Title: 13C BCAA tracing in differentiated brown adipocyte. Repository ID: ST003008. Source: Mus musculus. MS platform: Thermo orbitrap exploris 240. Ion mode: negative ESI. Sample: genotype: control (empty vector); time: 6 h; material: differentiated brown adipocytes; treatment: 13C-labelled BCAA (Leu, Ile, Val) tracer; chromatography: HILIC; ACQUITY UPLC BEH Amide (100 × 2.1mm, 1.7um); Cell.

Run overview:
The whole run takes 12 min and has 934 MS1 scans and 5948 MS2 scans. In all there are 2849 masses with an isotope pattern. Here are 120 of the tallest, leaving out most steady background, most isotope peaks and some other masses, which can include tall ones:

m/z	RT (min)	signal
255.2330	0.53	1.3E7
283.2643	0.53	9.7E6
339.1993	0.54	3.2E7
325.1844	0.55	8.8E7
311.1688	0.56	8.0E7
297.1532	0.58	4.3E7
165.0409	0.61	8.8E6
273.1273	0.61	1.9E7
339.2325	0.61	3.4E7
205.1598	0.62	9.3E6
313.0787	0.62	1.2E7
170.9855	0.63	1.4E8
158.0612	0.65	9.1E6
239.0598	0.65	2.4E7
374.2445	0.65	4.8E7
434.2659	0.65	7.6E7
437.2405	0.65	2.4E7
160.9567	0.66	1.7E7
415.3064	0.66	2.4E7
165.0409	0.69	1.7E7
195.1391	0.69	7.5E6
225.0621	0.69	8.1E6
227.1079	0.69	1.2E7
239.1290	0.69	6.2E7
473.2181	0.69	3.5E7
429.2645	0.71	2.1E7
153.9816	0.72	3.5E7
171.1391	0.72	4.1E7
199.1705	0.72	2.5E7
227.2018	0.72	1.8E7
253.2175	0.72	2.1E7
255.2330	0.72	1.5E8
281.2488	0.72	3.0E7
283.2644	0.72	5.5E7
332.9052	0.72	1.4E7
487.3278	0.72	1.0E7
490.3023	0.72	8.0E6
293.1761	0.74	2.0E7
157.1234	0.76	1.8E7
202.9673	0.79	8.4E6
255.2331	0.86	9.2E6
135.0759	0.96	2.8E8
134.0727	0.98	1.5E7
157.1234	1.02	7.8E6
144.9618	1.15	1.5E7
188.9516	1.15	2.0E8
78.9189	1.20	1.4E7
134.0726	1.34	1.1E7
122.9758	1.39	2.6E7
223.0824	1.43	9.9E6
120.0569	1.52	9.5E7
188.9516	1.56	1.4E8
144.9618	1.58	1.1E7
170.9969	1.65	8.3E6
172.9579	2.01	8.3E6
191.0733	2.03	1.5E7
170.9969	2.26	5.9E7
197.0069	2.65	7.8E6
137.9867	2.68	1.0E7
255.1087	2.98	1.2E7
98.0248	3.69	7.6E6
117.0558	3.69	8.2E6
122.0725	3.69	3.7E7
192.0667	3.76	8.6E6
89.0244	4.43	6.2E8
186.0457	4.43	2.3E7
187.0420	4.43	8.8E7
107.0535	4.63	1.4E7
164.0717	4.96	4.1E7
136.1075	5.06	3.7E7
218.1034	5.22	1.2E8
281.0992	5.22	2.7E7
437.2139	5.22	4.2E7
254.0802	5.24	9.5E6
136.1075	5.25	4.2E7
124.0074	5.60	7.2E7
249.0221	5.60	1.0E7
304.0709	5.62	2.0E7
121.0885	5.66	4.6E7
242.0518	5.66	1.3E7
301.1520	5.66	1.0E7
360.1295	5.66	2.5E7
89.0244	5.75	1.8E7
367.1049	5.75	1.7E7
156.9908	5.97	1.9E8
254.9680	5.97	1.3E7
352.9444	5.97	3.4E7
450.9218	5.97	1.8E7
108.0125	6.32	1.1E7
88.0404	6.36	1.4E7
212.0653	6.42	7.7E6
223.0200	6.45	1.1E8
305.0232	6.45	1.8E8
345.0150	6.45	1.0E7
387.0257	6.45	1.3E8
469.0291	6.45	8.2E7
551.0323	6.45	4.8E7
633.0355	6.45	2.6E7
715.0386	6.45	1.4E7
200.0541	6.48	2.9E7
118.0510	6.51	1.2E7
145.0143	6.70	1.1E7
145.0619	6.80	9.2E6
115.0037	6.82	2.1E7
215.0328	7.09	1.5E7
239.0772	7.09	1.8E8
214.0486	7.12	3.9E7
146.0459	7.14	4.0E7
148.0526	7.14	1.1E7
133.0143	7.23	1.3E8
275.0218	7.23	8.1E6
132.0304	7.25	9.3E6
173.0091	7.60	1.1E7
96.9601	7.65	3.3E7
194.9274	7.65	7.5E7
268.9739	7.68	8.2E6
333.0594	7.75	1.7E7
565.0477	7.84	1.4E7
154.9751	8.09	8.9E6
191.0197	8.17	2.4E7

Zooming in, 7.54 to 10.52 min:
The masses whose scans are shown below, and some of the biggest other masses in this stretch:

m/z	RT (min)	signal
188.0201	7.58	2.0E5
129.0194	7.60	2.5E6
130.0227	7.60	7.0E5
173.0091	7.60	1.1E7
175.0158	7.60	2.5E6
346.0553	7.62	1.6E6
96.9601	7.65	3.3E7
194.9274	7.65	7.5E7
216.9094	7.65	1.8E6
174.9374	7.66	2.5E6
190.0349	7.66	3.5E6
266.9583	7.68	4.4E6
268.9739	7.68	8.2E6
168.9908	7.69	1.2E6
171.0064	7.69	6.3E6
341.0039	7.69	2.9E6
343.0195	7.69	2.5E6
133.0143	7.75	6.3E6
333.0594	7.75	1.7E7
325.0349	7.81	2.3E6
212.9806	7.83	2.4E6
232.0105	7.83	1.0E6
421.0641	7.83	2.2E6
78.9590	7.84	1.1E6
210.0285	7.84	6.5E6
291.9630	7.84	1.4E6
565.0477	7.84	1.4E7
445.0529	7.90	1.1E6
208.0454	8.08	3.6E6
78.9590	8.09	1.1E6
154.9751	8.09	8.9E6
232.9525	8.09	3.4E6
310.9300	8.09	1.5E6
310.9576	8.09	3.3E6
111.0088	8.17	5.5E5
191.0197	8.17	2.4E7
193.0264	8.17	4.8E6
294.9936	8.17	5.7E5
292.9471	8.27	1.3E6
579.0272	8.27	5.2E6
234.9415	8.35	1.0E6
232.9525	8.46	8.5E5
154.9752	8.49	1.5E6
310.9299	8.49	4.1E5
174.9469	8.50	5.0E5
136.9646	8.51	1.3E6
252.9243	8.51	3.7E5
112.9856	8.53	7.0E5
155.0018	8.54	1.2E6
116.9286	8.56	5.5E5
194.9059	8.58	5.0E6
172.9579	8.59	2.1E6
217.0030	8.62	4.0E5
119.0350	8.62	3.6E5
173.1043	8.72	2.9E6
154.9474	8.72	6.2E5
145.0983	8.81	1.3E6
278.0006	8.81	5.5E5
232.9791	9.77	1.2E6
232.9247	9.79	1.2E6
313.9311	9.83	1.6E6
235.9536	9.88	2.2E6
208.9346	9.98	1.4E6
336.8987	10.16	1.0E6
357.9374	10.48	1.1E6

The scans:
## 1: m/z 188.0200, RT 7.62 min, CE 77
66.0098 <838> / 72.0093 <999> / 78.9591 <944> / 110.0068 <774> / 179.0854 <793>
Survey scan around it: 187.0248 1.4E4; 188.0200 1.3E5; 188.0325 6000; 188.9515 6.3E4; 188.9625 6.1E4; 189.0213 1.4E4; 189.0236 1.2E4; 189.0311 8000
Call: Ion formula C6H6NO6-; adduct and structure open. This scan alone may not settle the call. Some main peaks are unassigned, so the spectrum may be mixed.

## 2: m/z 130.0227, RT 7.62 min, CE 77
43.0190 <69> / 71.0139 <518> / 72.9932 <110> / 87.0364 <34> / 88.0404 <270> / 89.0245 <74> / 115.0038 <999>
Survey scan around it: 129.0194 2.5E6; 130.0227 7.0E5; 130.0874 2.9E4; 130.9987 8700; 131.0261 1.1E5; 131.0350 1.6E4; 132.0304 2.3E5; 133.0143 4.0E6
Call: Likely formula C5H6O4 ([M-H]-, ion C5H5O4-). What was isolated is the M+1 isotope of that ion.

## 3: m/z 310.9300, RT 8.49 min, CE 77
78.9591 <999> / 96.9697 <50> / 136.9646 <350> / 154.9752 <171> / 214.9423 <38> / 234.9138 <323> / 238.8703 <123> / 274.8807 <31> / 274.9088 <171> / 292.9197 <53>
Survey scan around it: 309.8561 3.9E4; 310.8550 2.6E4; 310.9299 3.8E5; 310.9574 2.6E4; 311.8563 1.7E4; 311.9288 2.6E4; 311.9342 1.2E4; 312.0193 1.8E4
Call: Likely inorganic or metal-containing ion.

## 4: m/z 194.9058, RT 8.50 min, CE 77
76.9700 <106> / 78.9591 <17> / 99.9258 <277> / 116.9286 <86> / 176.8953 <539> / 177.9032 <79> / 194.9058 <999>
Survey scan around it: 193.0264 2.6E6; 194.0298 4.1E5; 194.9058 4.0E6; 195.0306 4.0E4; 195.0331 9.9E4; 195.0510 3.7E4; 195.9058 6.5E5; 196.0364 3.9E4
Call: Likely inorganic or metal-containing ion.

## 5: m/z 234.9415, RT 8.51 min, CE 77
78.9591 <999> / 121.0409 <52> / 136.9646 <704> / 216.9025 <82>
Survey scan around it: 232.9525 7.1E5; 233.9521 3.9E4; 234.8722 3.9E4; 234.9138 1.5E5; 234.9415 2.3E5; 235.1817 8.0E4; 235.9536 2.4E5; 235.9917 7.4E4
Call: Likely formula C2H6O9P2 ([M-H]-, ion C2H5O9P2-). The spectrum may be mixed.
Peak assignments: 78.9591 = O3P- (C2H5O6P lost) | 136.9646 = C2H2O5P- (H3PO4 lost)
Ranked candidates for C2H6O9P2 [M-H]-: phosphono 2-phosphonooxyacetate, O=C(COP(=O)(O)O)OP(=O)(O)O (0.19) | O=C(O)COP(=O)(O)OP(=O)(O)O (in silico) (0.07) | O=C(O)C(OP(=O)(O)O)P(=O)(O)O (in silico) (0.03) | not listed (0.71)

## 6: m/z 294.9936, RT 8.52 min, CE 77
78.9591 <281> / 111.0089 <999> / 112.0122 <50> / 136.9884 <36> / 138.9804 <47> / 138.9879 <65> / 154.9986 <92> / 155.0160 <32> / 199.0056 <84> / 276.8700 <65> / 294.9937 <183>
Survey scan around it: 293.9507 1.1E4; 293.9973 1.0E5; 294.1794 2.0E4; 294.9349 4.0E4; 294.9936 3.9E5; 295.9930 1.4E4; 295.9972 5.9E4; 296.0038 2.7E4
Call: Low-mass fragments fit 111.0089 C5H3O3-. Formula candidates: C12H9O5P2-, score 0.08. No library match.

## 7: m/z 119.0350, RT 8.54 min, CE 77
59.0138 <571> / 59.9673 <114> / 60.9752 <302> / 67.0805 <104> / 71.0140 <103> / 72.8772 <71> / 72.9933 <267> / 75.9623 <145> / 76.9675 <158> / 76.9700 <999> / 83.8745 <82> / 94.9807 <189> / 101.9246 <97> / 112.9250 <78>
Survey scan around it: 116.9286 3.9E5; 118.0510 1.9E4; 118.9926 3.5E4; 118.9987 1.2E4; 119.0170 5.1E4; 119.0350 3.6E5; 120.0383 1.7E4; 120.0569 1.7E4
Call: Ion formula C4H7O4-; adduct and structure open.

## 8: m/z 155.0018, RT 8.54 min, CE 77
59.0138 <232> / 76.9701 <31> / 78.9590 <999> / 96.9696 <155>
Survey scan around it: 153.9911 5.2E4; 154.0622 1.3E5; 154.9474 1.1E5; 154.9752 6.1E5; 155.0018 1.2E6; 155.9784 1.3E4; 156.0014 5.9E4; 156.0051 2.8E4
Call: Likely inorganic or metal-containing ion.

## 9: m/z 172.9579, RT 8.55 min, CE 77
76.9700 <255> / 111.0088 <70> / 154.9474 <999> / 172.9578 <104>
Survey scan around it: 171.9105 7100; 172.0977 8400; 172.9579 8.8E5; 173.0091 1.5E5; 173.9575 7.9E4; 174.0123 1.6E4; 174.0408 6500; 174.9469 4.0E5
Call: Mass differences fit H2O to 154.9474. Formula candidates: C5H2ClN2OS-, score 0.31. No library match.

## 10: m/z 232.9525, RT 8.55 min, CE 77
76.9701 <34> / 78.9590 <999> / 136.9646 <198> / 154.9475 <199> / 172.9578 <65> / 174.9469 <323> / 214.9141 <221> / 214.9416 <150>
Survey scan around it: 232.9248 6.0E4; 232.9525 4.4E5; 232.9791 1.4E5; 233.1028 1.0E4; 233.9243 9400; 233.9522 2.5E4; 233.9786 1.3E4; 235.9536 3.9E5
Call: Likely inorganic or metal-containing ion.

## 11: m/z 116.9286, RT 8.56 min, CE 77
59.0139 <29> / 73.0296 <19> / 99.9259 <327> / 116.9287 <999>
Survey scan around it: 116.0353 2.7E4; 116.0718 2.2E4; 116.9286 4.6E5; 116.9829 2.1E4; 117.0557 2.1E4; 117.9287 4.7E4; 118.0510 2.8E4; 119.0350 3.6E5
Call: Formula: undetermined. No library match.

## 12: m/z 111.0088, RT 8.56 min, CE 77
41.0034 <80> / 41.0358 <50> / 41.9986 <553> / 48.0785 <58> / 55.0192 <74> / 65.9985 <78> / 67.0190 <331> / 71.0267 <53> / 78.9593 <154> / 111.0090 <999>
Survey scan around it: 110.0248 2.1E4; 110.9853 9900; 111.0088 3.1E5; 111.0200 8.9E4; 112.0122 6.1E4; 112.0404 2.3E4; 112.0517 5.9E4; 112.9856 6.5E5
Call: Mass differences fit CO2 to 67.0190. Low-mass fragments fit 67.0190 C4H3O-, 55.0192 C3H3O-, 41.0034 C2HO-. Formula: undetermined. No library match.

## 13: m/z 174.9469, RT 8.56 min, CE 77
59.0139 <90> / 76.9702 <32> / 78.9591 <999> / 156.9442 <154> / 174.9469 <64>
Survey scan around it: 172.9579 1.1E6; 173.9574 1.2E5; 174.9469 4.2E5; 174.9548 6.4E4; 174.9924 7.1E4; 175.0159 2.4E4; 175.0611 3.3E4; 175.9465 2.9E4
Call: Likely inorganic or metal-containing ion.

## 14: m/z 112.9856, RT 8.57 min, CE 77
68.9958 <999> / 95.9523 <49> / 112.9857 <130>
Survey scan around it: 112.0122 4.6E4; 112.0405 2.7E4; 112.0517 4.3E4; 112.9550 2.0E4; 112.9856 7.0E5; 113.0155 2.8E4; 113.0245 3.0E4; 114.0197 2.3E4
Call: Likely Trifluoroacetic acid, O=C(O)C(F)(F)F (C2HF3O2, [M-H]-). Class: Carboxylic acids and derivatives.
Peak assignments: 68.9958 = CF3- (CO2 lost) | 112.9857 = C2F3O2- precursor
Ranked candidates for C2HF3O2 [M-H]-: Trifluoroacetic acid, O=C(O)C(F)(F)F (0.82) | not listed (0.18)

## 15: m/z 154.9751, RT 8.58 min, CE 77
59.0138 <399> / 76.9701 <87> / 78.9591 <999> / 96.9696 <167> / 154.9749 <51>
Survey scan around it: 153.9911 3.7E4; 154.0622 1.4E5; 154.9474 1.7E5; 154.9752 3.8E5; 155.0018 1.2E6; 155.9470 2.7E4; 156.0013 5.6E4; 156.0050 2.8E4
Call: Likely 2-Phosphoglycolic Acid, O=C(O)COP(=O)(O)O (C2H5O6P, [M-H]-). Class: Organic phosphoric acids and derivatives. The spectrum may be mixed.
Peak assignments: 59.0138 = C2H3O2- acetate or sugar cross-ring ion | 78.9591 = O3P- metaphosphate | 96.9696 = H2O4P- dihydrogen phosphate | 154.9749 = C2H4O6P- precursor
Ranked candidates for C2H5O6P [M-H]-: 2-Phosphoglycolic Acid, O=C(O)COP(=O)(O)O (0.81) | not listed (0.19)

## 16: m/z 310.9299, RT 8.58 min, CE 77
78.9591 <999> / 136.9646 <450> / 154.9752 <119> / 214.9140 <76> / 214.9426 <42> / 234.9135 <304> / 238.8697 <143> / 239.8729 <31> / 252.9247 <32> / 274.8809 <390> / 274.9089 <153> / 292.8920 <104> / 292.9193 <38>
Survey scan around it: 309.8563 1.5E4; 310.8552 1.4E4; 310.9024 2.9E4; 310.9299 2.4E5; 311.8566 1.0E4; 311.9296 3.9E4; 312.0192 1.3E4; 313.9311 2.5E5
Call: Likely inorganic or metal-containing ion.

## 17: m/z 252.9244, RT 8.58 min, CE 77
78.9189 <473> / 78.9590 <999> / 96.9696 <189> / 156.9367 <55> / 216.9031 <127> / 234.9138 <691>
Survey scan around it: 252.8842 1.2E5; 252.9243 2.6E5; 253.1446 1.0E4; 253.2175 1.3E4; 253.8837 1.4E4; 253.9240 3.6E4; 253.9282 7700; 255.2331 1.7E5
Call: Likely inorganic or metal-containing ion.

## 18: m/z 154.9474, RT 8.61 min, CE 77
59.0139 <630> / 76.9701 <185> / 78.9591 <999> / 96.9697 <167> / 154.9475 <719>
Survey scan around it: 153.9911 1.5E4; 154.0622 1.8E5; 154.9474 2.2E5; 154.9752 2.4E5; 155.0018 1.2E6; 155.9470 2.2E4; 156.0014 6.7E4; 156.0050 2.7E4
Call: Likely inorganic or metal-containing ion. The spectrum may be mixed.

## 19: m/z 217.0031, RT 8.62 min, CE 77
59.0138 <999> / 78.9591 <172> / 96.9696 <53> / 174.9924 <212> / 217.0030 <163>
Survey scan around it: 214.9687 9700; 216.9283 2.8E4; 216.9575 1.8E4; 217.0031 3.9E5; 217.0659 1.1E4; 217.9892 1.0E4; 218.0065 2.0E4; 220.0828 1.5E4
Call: Mass differences fit C2H2O to 174.9924. Low-mass fragments fit 59.0138 C2H3O2-. Formula candidates: C4H11O6P2-, score 0.25. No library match.

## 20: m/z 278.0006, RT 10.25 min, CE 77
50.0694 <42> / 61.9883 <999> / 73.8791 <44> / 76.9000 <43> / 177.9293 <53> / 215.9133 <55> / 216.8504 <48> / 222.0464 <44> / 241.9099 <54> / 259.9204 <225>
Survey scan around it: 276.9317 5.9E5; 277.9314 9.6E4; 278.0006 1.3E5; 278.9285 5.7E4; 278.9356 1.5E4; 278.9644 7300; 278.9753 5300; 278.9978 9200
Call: Formula candidates: C7H9N3O5PS-, score 0.09. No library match.

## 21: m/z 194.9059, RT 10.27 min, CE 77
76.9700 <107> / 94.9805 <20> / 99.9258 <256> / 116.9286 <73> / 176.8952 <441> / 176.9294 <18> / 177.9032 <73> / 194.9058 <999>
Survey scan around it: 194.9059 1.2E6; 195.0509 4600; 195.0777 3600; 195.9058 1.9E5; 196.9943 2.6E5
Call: Likely inorganic or metal-containing ion.

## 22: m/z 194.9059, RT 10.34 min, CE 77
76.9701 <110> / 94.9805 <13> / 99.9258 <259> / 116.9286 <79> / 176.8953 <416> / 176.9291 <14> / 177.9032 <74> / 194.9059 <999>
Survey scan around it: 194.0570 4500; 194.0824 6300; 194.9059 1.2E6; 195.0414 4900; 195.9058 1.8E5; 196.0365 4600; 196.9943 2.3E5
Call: Likely inorganic or metal-containing ion.

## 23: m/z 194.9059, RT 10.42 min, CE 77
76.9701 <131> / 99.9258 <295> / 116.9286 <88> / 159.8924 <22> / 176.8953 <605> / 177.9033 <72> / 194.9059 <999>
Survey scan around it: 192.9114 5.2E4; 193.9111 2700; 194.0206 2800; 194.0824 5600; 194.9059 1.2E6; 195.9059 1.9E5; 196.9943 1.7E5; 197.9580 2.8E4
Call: Likely inorganic or metal-containing ion.

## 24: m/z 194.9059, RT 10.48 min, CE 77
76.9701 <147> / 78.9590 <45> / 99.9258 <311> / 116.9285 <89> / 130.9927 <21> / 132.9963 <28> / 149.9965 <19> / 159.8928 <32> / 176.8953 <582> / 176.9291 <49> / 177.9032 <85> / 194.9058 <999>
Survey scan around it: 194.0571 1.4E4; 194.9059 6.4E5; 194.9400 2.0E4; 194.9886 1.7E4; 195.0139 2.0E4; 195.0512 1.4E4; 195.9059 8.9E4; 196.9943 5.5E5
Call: Likely inorganic or metal-containing ion.

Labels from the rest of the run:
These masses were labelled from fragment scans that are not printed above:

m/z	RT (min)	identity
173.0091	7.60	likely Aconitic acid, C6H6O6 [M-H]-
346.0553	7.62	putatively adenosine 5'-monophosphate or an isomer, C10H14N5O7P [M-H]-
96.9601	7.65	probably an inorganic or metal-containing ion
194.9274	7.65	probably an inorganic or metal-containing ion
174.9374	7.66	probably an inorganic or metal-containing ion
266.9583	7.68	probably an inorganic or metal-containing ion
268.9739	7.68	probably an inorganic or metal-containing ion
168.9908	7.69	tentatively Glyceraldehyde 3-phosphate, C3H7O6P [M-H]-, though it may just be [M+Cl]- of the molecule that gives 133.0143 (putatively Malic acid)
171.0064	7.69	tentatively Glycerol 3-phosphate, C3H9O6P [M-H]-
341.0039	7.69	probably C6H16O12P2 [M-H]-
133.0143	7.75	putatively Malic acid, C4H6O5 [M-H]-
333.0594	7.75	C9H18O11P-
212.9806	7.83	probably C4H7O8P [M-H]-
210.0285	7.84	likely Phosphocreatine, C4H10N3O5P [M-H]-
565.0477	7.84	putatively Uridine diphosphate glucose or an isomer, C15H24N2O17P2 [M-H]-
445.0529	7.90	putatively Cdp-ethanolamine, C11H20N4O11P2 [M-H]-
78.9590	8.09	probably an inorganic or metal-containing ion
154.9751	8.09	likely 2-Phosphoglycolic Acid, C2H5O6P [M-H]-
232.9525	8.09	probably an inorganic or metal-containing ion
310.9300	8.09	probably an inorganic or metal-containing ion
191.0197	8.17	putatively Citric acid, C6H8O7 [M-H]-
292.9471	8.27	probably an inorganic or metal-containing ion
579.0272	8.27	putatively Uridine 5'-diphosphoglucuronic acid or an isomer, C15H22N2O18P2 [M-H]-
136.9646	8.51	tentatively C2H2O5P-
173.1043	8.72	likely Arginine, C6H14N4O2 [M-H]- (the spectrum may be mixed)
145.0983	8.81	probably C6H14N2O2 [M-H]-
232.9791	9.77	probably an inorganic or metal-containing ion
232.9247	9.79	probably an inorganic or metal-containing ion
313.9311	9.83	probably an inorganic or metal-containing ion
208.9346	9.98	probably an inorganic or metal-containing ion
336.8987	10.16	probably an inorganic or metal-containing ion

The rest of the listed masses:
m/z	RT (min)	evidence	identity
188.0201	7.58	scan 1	probably C6H6NO6- (the spectrum may be mixed)
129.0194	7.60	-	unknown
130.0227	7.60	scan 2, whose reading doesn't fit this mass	unknown
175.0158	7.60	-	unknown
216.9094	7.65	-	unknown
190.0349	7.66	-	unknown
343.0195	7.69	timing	probably [2M-H]- of the molecule that gives 171.0064 (tentatively Glycerol 3-phosphate)
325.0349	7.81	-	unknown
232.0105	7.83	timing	probably [M+Na-2H]- of the molecule that gives 210.0285 (likely Phosphocreatine)
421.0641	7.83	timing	probably [2M-H]- of the molecule that gives 210.0285 (likely Phosphocreatine)
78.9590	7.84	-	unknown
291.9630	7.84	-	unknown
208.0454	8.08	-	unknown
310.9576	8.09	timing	probably [2M-H]- of the molecule that gives 154.9751 (likely 2-Phosphoglycolic Acid)
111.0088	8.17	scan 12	unknown
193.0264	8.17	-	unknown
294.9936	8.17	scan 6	unknown
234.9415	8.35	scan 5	probably C2H6O9P2 [M-H]- (the spectrum may be mixed)
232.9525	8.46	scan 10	probably an inorganic or metal-containing ion
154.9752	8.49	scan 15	likely 2-Phosphoglycolic Acid, C2H5O6P [M-H]- (the spectrum may be mixed)
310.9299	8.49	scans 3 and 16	probably an inorganic or metal-containing ion
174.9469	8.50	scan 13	probably an inorganic or metal-containing ion
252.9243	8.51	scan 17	probably an inorganic or metal-containing ion
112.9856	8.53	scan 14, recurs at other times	likely Trifluoroacetic acid, C2HF3O2 [M-H]-, usually a lab contaminant (perhaps background, or a peak's tail)
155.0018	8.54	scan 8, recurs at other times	probably an inorganic or metal-containing ion (perhaps background, or a peak's tail)
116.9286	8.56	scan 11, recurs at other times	unknown (perhaps background, or a peak's tail)
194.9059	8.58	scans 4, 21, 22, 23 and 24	probably an inorganic or metal-containing ion
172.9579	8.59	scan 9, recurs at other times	unknown (perhaps background, or a peak's tail)
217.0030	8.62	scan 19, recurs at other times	unknown (perhaps background, or a peak's tail)
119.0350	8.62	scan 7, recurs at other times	probably C4H7O4- (perhaps background, or a peak's tail)
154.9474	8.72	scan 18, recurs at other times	probably an inorganic or metal-containing ion (perhaps background, or a peak's tail)
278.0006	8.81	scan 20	unknown
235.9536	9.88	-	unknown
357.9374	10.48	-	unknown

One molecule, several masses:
- At 7.69 min, 2 masses probably come from one molecule, tentatively Glycerol 3-phosphate (C3H9O6P): 171.0064 [M-H]- and 343.0195 [2M-H]-.
- At 7.84 min, 3 masses probably come from one molecule, likely Phosphocreatine (C4H10N3O5P): 210.0285 [M-H]-, 232.0105 [M+Na-2H]- and 421.0641 [2M-H]-.
- At 8.09 min, 2 masses probably come from one molecule, likely 2-Phosphoglycolic Acid (C2H5O6P): 154.9751 [M-H]- and 310.9576 [2M-H]-.